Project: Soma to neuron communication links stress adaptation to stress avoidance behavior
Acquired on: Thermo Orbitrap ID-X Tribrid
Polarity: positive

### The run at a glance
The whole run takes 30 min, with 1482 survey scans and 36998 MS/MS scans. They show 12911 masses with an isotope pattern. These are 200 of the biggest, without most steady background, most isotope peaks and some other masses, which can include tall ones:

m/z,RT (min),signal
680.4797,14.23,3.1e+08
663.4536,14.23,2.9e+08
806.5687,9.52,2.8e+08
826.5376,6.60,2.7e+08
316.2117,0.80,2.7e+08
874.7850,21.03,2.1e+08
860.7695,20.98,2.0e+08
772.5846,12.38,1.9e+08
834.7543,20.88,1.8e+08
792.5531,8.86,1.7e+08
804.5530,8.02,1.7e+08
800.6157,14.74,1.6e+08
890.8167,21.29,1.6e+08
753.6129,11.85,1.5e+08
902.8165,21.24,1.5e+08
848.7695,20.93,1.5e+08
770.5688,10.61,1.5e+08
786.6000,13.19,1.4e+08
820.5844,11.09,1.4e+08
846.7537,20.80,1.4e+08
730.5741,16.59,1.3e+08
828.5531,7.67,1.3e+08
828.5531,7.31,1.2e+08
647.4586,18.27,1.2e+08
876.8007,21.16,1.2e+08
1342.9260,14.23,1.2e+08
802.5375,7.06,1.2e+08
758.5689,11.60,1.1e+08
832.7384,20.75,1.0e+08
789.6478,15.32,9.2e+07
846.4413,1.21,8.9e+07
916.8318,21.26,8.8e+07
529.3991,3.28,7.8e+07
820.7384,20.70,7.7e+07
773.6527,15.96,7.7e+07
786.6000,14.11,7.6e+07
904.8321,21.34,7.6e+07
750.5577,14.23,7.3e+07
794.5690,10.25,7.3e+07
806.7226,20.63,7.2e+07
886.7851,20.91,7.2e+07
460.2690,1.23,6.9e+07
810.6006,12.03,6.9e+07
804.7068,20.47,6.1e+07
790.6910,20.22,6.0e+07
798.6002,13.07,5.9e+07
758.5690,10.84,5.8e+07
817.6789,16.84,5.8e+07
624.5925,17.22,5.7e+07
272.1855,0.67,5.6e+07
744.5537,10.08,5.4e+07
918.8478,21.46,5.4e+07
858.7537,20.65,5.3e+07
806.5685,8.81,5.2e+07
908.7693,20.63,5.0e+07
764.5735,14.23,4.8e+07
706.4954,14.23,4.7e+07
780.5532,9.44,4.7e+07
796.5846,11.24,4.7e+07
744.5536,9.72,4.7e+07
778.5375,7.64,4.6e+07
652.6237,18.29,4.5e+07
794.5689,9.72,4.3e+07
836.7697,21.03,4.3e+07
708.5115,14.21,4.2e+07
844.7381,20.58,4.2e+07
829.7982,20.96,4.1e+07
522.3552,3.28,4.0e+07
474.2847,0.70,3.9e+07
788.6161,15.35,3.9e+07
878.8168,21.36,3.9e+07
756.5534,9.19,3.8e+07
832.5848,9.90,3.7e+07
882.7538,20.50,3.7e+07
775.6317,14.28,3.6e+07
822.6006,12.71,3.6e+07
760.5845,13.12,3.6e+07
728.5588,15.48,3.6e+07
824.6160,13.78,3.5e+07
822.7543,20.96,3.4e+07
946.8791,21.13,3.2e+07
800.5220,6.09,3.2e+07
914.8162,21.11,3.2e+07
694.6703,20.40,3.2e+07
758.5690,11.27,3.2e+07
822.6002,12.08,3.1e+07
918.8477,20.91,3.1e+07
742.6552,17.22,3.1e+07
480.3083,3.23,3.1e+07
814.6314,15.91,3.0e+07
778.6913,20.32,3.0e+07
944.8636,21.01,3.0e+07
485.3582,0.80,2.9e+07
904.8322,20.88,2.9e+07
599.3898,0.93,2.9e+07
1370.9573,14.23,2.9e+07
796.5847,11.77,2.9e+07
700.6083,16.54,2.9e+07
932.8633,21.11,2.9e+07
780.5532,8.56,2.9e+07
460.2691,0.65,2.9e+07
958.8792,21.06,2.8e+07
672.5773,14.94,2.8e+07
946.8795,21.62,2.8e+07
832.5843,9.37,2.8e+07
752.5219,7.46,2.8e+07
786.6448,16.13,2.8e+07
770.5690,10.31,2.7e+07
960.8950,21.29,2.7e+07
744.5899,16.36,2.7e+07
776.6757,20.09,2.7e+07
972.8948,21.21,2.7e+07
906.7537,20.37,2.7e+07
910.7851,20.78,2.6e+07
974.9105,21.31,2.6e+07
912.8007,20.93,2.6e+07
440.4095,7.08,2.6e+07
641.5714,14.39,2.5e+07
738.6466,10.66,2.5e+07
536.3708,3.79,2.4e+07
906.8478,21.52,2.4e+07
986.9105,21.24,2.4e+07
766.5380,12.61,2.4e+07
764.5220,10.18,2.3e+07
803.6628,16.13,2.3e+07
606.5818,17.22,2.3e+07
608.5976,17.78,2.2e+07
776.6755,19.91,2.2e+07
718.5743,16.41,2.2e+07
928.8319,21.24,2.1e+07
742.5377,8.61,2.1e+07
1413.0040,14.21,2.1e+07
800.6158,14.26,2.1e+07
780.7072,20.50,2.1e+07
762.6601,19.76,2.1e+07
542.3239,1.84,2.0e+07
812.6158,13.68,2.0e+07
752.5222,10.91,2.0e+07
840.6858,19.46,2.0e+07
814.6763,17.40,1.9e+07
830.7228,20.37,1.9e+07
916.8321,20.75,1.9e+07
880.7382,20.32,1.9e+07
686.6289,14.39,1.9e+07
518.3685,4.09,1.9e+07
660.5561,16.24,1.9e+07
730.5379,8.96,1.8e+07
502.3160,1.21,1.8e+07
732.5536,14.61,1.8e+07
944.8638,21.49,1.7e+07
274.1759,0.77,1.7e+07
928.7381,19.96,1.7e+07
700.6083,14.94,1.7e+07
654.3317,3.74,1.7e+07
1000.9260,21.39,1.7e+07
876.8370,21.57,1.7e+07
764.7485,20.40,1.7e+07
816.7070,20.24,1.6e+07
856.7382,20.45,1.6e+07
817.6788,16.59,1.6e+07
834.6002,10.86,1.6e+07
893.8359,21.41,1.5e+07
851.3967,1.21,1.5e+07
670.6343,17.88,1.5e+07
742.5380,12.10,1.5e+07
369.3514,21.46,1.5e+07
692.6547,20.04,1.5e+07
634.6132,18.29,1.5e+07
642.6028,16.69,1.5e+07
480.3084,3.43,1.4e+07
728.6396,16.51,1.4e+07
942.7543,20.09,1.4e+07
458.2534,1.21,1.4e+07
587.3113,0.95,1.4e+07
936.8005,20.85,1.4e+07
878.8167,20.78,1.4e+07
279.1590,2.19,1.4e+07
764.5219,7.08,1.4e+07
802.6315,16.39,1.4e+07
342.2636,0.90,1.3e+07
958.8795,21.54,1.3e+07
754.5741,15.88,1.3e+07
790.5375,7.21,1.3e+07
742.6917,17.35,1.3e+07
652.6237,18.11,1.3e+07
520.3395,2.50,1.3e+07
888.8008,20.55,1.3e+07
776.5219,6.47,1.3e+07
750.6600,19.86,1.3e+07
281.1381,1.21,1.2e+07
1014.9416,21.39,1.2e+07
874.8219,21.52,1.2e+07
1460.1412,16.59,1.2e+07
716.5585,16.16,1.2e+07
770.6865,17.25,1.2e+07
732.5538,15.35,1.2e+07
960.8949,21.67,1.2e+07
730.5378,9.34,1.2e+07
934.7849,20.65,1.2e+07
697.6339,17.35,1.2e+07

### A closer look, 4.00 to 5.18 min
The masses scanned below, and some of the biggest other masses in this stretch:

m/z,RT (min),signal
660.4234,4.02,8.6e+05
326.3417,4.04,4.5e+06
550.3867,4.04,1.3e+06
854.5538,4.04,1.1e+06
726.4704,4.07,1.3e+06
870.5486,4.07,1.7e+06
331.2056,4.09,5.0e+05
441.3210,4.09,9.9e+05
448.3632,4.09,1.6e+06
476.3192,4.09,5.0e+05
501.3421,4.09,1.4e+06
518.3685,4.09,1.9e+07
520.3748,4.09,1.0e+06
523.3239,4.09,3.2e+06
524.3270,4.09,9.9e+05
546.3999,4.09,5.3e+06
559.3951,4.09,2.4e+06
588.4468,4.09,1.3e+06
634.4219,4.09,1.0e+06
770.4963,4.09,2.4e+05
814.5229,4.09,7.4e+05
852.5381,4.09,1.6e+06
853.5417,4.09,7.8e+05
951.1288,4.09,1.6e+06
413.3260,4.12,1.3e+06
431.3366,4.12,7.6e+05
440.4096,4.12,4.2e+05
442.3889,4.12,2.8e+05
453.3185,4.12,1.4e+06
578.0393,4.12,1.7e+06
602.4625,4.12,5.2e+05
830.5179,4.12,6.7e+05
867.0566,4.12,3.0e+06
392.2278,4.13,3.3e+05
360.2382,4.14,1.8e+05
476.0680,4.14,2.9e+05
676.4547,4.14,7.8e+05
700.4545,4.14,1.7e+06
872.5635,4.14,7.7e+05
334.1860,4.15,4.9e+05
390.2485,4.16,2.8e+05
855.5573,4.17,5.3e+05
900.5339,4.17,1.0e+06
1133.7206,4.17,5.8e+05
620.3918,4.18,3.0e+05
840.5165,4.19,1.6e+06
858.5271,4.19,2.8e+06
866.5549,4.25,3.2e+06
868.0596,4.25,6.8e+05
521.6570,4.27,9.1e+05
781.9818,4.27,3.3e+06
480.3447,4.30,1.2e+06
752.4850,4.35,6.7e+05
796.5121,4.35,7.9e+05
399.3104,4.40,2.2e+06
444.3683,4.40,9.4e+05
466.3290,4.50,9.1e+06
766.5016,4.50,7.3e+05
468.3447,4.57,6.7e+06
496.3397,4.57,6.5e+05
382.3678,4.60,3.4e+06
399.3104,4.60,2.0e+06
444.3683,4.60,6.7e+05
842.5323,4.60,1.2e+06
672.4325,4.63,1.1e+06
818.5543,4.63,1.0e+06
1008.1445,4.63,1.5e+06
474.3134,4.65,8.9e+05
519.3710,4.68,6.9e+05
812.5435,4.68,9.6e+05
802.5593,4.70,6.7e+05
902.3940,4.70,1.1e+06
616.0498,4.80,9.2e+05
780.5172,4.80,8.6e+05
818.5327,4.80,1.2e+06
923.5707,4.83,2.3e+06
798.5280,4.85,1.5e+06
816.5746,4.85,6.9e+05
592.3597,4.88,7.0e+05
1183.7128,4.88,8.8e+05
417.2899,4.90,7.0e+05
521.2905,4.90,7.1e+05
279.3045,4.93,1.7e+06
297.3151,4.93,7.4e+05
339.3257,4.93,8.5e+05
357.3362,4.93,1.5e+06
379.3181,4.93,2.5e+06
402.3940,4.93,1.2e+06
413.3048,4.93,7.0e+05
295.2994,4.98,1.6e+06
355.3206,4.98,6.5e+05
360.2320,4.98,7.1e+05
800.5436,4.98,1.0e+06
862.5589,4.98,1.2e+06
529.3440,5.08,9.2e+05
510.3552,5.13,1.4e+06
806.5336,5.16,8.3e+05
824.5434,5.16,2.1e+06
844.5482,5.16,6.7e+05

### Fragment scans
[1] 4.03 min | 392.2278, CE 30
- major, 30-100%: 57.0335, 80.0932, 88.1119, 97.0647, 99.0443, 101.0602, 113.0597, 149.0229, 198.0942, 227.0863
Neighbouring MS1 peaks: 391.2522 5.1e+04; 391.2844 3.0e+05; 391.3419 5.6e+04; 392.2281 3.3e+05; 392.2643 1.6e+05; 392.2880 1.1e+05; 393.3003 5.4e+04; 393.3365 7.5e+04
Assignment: Ion formula probably C18H34NO8+. Confidence 0.74. The spectrum may be mixed.
Assigned peaks: 149.0229 C8H5O3+; 113.0597 C6H9O2+; 101.0602 C5H9O2+; 99.0443 C5H7O2+; 97.0647 C6H9O+; 88.1119 C5H14N+; 57.0335 C3H5O+

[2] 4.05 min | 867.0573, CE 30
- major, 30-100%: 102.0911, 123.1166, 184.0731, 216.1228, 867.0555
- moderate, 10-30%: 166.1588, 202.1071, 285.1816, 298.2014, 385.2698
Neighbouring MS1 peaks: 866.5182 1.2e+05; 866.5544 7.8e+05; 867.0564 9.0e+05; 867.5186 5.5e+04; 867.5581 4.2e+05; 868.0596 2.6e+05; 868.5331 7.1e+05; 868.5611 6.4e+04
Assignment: Likely multiply charged ion. This ion alone may not settle the call. Confidence 0.90. The spectrum may be mixed.

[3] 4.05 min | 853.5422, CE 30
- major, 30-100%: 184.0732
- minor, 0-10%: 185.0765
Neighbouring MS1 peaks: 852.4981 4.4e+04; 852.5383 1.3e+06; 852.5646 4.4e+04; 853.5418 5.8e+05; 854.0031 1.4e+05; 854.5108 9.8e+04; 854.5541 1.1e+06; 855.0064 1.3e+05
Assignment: Ion formula probably C46H79NO11P+. What was isolated is the M+1 isotope of that ion. Confidence 0.79.

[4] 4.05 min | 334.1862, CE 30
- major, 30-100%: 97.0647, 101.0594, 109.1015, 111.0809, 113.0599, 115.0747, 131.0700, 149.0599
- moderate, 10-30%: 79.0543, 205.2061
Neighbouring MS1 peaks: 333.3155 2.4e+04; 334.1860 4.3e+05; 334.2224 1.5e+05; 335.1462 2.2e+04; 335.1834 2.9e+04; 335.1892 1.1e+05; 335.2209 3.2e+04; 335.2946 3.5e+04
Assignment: C15H28NO7+; most likely C15H24O7 as [M+NH4]+. No structure assigned. Confidence 0.77.
Assigned peaks: 149.0599 C9H9O2+; 131.0700 C6H11O3+; 115.0747 C6H11O2+; 113.0599 C6H9O2+; 111.0809 C7H11O+; 109.1015 C8H13+; 101.0594 C5H9O2+; 97.0647 C6H9O+; 79.0543 C6H7+

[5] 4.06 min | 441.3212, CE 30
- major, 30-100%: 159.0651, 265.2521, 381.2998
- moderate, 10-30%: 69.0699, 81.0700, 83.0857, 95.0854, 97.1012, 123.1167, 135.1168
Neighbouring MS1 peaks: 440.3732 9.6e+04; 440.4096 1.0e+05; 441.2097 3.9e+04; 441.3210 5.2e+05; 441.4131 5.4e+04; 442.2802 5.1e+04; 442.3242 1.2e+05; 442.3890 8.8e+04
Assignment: C25H45O6+; most likely C25H44O6 as [M+H]+. No structure assigned. Confidence 0.95. Class: Glycerolipids.
Assigned peaks: 381.2998 C23H41O4+; 265.2521 C18H33O+; 159.0651 C7H11O4+; 135.1168 C10H15+; 123.1167 C9H15+; 97.1012 C7H13+; 95.0854 C7H11+; 83.0857 C6H11+; 81.0700 C6H9+; 69.0699 C5H9+

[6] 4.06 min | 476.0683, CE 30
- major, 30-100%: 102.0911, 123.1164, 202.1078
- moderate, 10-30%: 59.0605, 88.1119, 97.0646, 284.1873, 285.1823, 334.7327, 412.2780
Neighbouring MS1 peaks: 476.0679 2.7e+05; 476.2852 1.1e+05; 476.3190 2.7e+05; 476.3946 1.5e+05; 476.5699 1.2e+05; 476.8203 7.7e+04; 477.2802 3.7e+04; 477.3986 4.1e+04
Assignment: Small ions: 123.1164 C9H15+, 102.0911 C5H12NO+, 97.0646 C6H9O+, 88.1119 C5H14N+, 59.0605 C2H7N2+. The spectrum may be mixed.

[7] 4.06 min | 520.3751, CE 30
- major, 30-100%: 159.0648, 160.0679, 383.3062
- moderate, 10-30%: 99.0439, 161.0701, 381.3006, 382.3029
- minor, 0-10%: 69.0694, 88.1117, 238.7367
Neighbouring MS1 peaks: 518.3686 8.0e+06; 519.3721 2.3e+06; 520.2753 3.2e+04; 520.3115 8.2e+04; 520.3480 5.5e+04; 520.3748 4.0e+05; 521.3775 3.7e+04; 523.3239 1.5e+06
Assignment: Ion formula probably C27H52NO8+. What was isolated is the M+2 isotope of that ion.

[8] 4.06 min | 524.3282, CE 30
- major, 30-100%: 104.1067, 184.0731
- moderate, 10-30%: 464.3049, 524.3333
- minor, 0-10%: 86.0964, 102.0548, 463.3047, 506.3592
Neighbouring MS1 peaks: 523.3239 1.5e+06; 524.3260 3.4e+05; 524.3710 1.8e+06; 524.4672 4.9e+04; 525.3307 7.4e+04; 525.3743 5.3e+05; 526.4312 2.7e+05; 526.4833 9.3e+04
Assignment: Small ions: 104.1067 C5H14NO+, 102.0548 C4H8NO2+, 86.0964 C5H12N+. The spectrum may be mixed.

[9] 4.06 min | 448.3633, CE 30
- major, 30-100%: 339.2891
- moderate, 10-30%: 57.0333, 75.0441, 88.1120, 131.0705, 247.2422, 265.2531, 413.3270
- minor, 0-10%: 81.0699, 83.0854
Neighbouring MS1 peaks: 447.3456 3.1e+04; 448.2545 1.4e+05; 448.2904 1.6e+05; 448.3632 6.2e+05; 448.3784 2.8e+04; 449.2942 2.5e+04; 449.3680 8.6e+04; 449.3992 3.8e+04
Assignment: Tentatively CCCCCCCCC=CCCCCCCCC(=O)OC(CO)COCC(O)CO or a related isomer (C24H46O6, [M+NH4]+). Confidence 0.51.
Assigned peaks: 339.2891 C21H39O3+; 131.0705 C6H11O3+; 83.0854 C6H11+; 81.0699 C6H9+; 75.0441 C3H7O2+; 57.0333 C3H5O+

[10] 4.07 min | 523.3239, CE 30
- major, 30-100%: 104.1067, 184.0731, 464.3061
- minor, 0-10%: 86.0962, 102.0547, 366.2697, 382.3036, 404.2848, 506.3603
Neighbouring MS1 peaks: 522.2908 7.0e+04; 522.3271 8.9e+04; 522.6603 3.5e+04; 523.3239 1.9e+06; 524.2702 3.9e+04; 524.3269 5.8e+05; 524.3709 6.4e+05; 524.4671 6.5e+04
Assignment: Small ions: 104.1067 C5H14NO+, 102.0547 C4H8NO2+, 86.0962 C5H12N+.

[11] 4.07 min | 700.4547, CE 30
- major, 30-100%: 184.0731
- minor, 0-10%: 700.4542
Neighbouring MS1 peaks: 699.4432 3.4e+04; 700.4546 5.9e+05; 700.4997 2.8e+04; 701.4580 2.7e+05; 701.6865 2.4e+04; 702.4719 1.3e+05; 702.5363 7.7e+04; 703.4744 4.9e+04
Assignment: Probably PS 31:2, C37H68NO10P, as [M+H-H2O]+. A better scan would help confirm this. Confidence 0.77.
Assigned peaks: 700.4542 C37H67NO9P+ (precursor); 184.0731 C5H15NO4P+

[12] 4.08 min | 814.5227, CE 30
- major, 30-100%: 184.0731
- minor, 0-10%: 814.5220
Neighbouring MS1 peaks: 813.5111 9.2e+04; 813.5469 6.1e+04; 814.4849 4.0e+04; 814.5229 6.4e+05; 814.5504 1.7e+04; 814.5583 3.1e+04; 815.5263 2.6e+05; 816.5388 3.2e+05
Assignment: Ion formula probably C43H77NO11P+. Confidence 0.68.
Assigned peaks: 814.5220 C43H77NO11P+ (precursor); 184.0731 C5H15NO4P+

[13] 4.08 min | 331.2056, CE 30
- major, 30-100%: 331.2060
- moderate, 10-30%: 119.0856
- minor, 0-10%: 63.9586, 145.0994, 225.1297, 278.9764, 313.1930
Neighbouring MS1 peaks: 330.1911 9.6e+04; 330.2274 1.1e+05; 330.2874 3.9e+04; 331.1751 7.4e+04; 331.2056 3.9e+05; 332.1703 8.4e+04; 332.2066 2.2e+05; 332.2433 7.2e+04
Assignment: Ion formula probably C24H27O+.

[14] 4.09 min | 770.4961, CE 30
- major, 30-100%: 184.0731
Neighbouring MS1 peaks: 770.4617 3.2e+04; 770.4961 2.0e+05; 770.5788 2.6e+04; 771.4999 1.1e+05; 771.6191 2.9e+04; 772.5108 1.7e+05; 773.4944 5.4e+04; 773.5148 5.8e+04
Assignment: C41H73NO10P+; most likely C41H72NO10P as [M+H]+. No structure assigned. Confidence 0.72.
Assigned peaks: 184.0731 C5H15NO4P+

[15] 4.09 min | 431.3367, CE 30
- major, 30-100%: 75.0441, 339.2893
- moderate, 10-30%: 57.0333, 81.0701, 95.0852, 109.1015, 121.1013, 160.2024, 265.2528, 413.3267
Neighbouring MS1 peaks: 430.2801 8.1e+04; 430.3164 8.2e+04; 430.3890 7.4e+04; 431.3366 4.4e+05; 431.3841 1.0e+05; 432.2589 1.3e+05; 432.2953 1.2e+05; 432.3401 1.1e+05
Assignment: C24H47O6+; most likely C24H46O6 as [M+H]+. No structure assigned. Confidence 0.95.
Assigned peaks: 339.2893 C21H39O3+; 265.2528 C18H33O+; 121.1013 C9H13+; 109.1015 C8H13+; 95.0852 C7H11+; 81.0701 C6H9+; 75.0441 C3H7O2+; 57.0333 C3H5O+
Ranked candidates for C24H46O6 [M+H]+: Diglyceryl monooleate, CCCCCCCCC=CCCCCCCCC(=O)OCC(O)COCC(O)CO (0.28); CCCCCCCCC=CCCCCCCCC(=O)OC(CO)COCC(O)CO (0.03); other (0.69)

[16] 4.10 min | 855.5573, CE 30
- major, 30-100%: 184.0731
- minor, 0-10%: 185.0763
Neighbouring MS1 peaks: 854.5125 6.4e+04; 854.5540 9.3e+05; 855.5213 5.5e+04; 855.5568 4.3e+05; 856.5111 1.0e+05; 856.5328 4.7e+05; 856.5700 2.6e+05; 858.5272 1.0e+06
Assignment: Ion formula probably C46H81NO11P+. What was isolated is the M+1 isotope of that ion. Confidence 0.70.

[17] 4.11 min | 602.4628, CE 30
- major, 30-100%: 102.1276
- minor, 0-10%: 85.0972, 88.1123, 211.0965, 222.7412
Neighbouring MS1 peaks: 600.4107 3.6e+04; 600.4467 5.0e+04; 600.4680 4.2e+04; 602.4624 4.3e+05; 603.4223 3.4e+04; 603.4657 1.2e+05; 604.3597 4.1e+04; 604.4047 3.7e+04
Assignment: Ranked ion formulas (unconfirmed): C33H64NO8+, score 0.85. Assuming C33H64NO8+: fragments: 211.0965 C11H15O4+, 102.1276 C6H16N+, 88.1123 C5H14N+.

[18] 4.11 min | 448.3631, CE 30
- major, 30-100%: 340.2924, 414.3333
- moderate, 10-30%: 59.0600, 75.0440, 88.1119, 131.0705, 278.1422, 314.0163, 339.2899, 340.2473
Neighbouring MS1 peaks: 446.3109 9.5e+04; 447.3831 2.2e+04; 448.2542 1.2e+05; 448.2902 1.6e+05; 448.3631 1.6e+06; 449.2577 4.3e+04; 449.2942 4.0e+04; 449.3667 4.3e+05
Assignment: Ion formula probably C24H50NO6+. A better scan would help confirm this. Some main peaks are unassigned, so the spectrum may be mixed.

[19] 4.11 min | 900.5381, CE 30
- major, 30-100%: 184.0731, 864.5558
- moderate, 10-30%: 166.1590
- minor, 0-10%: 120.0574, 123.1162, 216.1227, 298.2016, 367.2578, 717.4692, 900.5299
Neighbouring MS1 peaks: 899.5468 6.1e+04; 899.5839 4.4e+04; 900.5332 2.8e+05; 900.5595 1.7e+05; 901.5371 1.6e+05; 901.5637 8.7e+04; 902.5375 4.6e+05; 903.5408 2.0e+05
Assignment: Small ions: 166.1590 C11H20N+, 123.1162 C9H15+.

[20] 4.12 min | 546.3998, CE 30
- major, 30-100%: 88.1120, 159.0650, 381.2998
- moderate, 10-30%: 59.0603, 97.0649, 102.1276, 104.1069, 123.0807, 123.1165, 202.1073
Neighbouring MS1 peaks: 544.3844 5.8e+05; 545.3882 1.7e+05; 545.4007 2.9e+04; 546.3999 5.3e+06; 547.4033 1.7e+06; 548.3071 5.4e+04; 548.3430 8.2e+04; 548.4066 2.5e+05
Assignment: Ranked ion formulas (unconfirmed): C29H56NO8+, score 0.86. Assuming C29H56NO8+: assigned ions: 381.2998 C23H41O4+, 202.1073 C9H16NO4+, 159.0650 C7H11O4+, 123.1165 C9H15+, 123.0807 C8H11O+, 104.1069 C5H14NO+, 102.1276 C6H16N+, 97.0649 C6H9O+, 88.1120 C5H14N+.

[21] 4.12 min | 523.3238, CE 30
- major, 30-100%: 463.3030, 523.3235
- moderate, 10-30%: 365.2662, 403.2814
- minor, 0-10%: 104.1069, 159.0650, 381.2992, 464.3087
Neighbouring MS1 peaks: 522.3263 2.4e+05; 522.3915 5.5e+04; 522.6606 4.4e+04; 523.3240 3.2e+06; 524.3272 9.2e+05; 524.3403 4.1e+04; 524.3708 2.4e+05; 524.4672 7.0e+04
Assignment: C27H48NaO8+; most likely C27H48O8 as [M+Na]+. No structure assigned. Confidence 0.99.
Assigned peaks: 523.3235 C27H48NaO8+ (precursor); 463.3030 C25H44NaO6+; 403.2814 C23H40NaO4+; 381.2992 C23H41O4+; 365.2662 C20H38NaO4+; 159.0650 C7H11O4+

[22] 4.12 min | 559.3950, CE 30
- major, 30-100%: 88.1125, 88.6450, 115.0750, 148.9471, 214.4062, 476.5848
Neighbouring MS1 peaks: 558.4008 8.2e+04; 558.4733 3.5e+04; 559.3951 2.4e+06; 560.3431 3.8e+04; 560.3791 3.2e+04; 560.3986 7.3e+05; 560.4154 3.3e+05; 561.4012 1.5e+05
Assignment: The ion is C29H55N2O8+. This ion alone may not settle the call. Some main peaks are unassigned, so the spectrum may be mixed.

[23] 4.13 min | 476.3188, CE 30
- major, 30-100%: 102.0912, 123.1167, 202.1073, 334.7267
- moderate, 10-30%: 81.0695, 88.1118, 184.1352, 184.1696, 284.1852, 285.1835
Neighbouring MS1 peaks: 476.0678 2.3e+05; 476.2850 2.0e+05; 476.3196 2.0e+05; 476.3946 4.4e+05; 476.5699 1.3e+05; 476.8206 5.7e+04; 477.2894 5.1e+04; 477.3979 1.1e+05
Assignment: Small ions: 123.1167 C9H15+, 102.0912 C5H12NO+, 88.1118 C5H14N+, 81.0695 C6H9+. The spectrum may be mixed.

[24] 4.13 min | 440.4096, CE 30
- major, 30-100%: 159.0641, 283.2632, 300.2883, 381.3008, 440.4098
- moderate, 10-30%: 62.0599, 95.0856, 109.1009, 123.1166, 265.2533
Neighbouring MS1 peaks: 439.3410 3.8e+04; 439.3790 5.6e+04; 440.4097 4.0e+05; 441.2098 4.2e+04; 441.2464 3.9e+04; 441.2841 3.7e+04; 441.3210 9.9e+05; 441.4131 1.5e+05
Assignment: Ion formula probably C27H54NO3+. This ion alone may not settle the call. Confidence 0.72.
Assigned peaks: 440.4098 C27H54NO3+ (precursor); 300.2883 C18H38NO2+; 283.2632 C18H35O2+; 123.1166 C9H15+; 109.1009 C8H13+; 95.0856 C7H11+; 62.0599 C2H8NO+

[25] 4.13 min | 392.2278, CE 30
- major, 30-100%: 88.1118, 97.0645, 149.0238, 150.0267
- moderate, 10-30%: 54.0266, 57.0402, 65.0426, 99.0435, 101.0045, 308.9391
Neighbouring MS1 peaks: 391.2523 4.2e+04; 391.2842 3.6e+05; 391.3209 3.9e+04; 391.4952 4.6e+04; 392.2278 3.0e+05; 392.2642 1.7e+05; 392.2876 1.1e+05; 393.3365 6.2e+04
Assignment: Ion formula probably C18H34NO8+. A better scan would help confirm this. Confidence 0.73. The spectrum may be mixed.
Assigned peaks: 149.0238 C8H5O3+; 99.0435 C5H7O2+; 97.0645 C6H9O+; 88.1118 C5H14N+

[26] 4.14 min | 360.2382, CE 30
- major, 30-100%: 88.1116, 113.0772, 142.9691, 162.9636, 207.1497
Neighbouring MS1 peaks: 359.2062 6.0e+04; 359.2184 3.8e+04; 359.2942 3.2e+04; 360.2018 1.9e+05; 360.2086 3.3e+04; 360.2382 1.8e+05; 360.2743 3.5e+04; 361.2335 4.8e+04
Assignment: Ion formula probably C18H34NO6+. A better scan would help confirm this. Some main peaks are unassigned, so the spectrum may be mixed. The spectrum may be mixed.

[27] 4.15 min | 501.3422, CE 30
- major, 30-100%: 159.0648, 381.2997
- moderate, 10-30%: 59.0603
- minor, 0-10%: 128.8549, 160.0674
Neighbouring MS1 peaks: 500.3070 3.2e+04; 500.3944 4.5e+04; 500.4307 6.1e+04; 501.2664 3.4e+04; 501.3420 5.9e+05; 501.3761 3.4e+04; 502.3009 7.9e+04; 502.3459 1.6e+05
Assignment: Appears at about the same time as scan 21, and the two masses fit one molecule, C27H48O8, as [M+Na]+ there and [M+H]+ here. Tentatively 2,3-diacetyloxypropyl 9-acetyloxyoctadecanoate, CCCCCCCCCC(CCCCCCCC(=O)OCC(COC(C)=O)OC(C)=O)OC(C)=O or a related isomer (C27H48O8, [M+H]+). Confidence 0.52.
Assigned peaks: 381.2997 C23H41O4+; 159.0648 C7H11O4+

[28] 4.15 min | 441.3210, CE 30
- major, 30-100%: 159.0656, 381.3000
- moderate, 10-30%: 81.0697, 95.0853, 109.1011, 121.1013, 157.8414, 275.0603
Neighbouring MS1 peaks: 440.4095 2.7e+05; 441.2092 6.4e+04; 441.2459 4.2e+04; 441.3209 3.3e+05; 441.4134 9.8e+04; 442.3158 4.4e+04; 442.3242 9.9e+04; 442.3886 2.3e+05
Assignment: Ion formula probably C25H45O6+.
Assigned peaks: 381.3000 C23H41O4+; 159.0656 C7H11O4+; 121.1013 C9H13+; 109.1011 C8H13+; 95.0853 C7H11+; 81.0697 C6H9+

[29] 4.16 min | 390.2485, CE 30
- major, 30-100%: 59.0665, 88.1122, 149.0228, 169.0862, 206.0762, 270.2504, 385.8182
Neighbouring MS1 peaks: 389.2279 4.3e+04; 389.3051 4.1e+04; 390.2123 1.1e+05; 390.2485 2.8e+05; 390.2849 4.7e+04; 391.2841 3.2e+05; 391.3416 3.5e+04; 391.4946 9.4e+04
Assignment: Ion formula probably C19H36NO7+. A better scan would help confirm this. Confidence 0.77.
Assigned peaks: 169.0862 C9H13O3+; 149.0228 C8H5O3+; 88.1122 C5H14N+

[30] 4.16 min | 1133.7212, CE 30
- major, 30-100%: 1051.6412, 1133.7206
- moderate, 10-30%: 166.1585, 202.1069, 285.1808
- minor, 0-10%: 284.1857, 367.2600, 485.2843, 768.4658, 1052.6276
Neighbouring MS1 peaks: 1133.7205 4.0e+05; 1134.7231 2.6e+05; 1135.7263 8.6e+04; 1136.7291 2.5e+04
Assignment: Small ions: 166.1585 C11H20N+.

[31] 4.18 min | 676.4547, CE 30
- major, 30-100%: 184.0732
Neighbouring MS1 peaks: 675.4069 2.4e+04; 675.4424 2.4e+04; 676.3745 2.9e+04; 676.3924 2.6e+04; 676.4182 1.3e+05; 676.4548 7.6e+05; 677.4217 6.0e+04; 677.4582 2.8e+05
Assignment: C35H67NO9P+; most likely C35H66NO9P as [M+H]+. No structure assigned. Confidence 0.87. Class: Glycerophospholipids.
Assigned peaks: 184.0732 C5H15NO4P+

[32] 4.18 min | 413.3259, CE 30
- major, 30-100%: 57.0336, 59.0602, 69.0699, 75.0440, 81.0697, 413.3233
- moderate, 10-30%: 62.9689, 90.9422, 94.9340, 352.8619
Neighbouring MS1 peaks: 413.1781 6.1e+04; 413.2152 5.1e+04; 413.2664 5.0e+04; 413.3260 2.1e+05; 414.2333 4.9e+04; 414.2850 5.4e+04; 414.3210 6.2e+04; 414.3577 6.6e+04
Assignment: Comes out with scan 15, and together they fit one molecule, C24H46O6, as [M+H]+ there and [M+H-H2O]+ here. That would make the ion C24H45O5+.
Assigned peaks: 413.3233 C24H45O5+ (precursor); 81.0697 C6H9+; 75.0440 C3H7O2+; 69.0699 C5H9+; 57.0336 C3H5O+

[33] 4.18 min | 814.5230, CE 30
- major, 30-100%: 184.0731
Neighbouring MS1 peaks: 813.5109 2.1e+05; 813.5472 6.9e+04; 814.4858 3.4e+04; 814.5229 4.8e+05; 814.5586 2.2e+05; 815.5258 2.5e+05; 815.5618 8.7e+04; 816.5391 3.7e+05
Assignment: Ion formula probably C43H77NO11P+. Confidence 0.68. Class: Glycerophospholipids.
Assigned peaks: 184.0731 C5H15NO4P+

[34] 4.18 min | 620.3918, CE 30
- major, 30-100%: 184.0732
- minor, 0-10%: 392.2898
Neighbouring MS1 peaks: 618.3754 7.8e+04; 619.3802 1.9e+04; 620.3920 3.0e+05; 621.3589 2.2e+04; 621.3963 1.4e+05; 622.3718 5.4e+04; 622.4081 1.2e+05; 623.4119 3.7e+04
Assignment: Ion formula probably C31H59NO9P+.
Assigned peaks: 184.0732 C5H15NO4P+

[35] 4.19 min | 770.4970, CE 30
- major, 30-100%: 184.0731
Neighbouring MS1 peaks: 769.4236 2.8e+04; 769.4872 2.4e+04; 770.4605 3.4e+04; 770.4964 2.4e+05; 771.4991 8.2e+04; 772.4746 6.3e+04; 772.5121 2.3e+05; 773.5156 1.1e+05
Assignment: C41H73NO10P+; most likely C41H72NO10P as [M+H]+. No structure assigned. Confidence 0.72.
Assigned peaks: 184.0731 C5H15NO4P+

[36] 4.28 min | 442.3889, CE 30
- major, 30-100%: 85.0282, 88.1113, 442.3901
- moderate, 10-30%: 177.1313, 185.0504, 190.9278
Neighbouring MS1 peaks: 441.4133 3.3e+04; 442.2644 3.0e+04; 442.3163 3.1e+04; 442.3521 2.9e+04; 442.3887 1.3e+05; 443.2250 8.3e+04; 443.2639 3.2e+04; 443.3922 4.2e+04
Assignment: Ion formula probably C26H52NO4+. Confidence 0.85. The spectrum may be mixed.
Assigned peaks: 442.3901 C26H52NO4+ (precursor); 88.1113 C5H14N+; 85.0282 C4H5O2+

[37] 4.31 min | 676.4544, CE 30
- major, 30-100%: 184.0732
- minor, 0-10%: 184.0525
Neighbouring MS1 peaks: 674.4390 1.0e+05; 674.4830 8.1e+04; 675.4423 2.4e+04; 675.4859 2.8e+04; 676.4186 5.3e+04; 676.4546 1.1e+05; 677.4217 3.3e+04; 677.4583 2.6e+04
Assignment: Probably PS 29:0, C35H68NO10P, as [M+H-H2O]+. Confidence 0.75.
Assigned peaks: 184.0732 C5H15NO4P+

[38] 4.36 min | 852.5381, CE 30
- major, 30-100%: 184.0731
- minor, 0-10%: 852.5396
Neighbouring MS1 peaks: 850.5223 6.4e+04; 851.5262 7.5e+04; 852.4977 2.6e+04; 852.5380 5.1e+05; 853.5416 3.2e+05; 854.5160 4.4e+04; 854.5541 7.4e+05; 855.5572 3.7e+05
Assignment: Ion formula probably C46H79NO11P+. Confidence 0.81. Class: Glycerophospholipids.
Assigned peaks: 852.5396 C46H79NO11P+ (precursor); 184.0731 C5H15NO4P+

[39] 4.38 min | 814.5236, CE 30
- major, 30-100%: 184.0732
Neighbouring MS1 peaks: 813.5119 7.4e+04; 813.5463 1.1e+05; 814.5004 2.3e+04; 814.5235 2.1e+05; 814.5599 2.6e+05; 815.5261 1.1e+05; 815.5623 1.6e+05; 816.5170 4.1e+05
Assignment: Ion formula probably C43H77NO11P+. Confidence 0.68. Class: Glycerophospholipids. The spectrum may be mixed.
Assigned peaks: 184.0732 C5H15NO4P+

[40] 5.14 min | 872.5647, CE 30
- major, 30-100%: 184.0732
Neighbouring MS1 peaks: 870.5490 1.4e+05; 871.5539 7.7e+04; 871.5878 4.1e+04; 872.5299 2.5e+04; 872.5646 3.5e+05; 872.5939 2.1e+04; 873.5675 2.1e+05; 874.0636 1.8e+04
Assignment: Ion formula probably C46H83NO12P+. Confidence 0.57.
Assigned peaks: 184.0732 C5H15NO4P+

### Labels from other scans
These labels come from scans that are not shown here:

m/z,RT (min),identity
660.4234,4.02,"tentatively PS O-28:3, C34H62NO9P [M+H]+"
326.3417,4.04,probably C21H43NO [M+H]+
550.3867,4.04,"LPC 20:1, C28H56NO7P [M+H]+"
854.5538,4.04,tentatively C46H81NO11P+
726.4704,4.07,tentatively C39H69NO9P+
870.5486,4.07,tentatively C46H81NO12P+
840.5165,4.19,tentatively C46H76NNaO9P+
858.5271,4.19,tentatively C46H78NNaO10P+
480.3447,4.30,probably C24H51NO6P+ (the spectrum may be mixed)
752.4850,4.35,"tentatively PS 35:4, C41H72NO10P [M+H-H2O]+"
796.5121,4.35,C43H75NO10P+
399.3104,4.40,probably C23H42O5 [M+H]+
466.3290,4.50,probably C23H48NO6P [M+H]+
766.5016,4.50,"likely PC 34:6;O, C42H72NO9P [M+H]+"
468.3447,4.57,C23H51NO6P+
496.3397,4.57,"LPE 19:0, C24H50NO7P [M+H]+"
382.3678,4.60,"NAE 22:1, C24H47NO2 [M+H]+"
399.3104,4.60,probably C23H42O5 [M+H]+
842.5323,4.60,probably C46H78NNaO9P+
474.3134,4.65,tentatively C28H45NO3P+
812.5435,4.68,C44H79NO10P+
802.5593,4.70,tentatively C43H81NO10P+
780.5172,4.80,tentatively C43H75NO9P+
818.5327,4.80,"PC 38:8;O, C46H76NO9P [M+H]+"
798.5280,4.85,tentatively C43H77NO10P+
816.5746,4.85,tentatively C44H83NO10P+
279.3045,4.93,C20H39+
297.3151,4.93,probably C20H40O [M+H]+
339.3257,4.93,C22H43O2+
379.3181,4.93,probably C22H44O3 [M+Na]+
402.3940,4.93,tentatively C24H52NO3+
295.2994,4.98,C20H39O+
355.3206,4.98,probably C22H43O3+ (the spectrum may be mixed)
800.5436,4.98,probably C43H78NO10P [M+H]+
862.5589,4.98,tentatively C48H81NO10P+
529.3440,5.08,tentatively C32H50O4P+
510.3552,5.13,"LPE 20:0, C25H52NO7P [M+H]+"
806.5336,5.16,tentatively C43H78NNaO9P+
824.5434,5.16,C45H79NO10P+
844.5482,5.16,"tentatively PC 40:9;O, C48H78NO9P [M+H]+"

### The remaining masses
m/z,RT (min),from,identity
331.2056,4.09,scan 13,tentatively C24H27O+
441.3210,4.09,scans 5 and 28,probably C25H44O6 [M+H]+
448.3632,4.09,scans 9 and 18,"tentatively CCCCCCCCC=CCCCCCCCC(=O)OC(CO)COCC(O)CO or an isomer, C24H46O6 [M+NH4]+"
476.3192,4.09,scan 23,unknown
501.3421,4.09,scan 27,"tentatively 2,3-diacetyloxypropyl 9-acetyloxyoctadecanoate or an isomer, C27H48O8 [M+H]+"
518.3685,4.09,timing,probably [M+NH4]+ of the molecule that gives 501.3421 (C27H48O8)
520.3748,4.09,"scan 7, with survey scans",probably an isotope peak of 518.3685
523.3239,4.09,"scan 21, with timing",probably [M+Na]+ of the molecule that gives 501.3421 (C27H48O8)
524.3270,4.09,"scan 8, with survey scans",probably an isotope peak of 523.3239
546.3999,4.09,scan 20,unknown
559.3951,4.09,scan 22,probably C29H55N2O8+ (the spectrum may be mixed)
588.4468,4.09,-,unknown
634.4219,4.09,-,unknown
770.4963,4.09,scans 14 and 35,probably C41H72NO10P [M+H]+
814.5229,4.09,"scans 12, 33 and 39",tentatively C43H77NO11P+
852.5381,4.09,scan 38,tentatively C46H79NO11P+
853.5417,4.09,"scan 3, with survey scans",probably an isotope peak of 852.5381
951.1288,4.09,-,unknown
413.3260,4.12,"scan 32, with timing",probably [M+H-H2O]+ of the molecule that gives 431.3366 (C24H46O6)
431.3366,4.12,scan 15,probably C24H46O6 [M+H]+
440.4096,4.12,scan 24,tentatively C27H54NO3+
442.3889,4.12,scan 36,tentatively C26H52NO4+ (the spectrum may be mixed)
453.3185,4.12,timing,probably [M+Na]+ of the molecule that gives 448.3632 (tentatively CCCCCCCCC=CCCCCCCCC(=O)OC(CO)COCC(O)CO or an isomer)
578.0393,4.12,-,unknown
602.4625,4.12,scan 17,unknown
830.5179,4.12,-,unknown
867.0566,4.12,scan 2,probably a multiply charged ion
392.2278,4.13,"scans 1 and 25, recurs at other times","tentatively C18H34NO8+ (the spectrum may be mixed) (perhaps background, or a peak's tail)"
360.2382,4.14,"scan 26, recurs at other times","tentatively C18H34NO6+ (the spectrum may be mixed) (perhaps background, or a peak's tail)"
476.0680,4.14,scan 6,unknown
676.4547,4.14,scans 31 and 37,"likely PS 29:0, C35H68NO10P [M+H-H2O]+"
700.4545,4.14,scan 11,"likely PS 31:2, C37H68NO10P [M+H-H2O]+"
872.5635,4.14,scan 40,tentatively C46H83NO12P+
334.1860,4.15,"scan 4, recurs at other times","probably C15H24O7 [M+NH4]+ (perhaps background, or a peak's tail)"
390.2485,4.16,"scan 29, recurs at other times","tentatively C19H36NO7+ (perhaps background, or a peak's tail)"
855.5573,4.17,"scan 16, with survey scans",probably an isotope peak of 854.5538
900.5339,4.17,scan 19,unknown
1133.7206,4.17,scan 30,unknown
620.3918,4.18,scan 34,tentatively C31H59NO9P+
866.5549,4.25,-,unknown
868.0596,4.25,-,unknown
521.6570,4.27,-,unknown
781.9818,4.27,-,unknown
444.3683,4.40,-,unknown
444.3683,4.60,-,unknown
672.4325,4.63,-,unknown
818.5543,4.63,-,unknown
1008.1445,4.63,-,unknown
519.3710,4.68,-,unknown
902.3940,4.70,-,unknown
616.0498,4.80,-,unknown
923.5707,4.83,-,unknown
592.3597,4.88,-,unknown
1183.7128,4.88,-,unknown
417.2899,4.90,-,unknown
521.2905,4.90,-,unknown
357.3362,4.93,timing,probably [M+H]+ of the molecule that gives 379.3181 (C22H44O3)
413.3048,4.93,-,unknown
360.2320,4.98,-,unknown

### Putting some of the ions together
- At 4.09 min, 2 masses probably come from one molecule, tentatively CCCCCCCCC=CCCCCCCCC(=O)OC(CO)COCC(O)CO or an isomer (C24H46O6): 448.3632 [M+NH4]+ and 453.3185 [M+Na]+.
- At 4.09 min, 3 masses probably come from one molecule, tentatively 2,3-diacetyloxypropyl 9-acetyloxyoctadecanoate or an isomer (C27H48O8): 501.3421 [M+H]+, 523.3239 [M+Na]+ and 518.3685 [M+NH4]+.
- At 4.12 min, 2 masses probably come from one molecule, C24H46O6: 431.3366 [M+H]+ and 413.3260 [M+H-H2O]+.
- At 4.93 min, 2 masses probably come from one molecule, C22H44O3: 379.3181 [M+Na]+ and 357.3362 [M+H]+.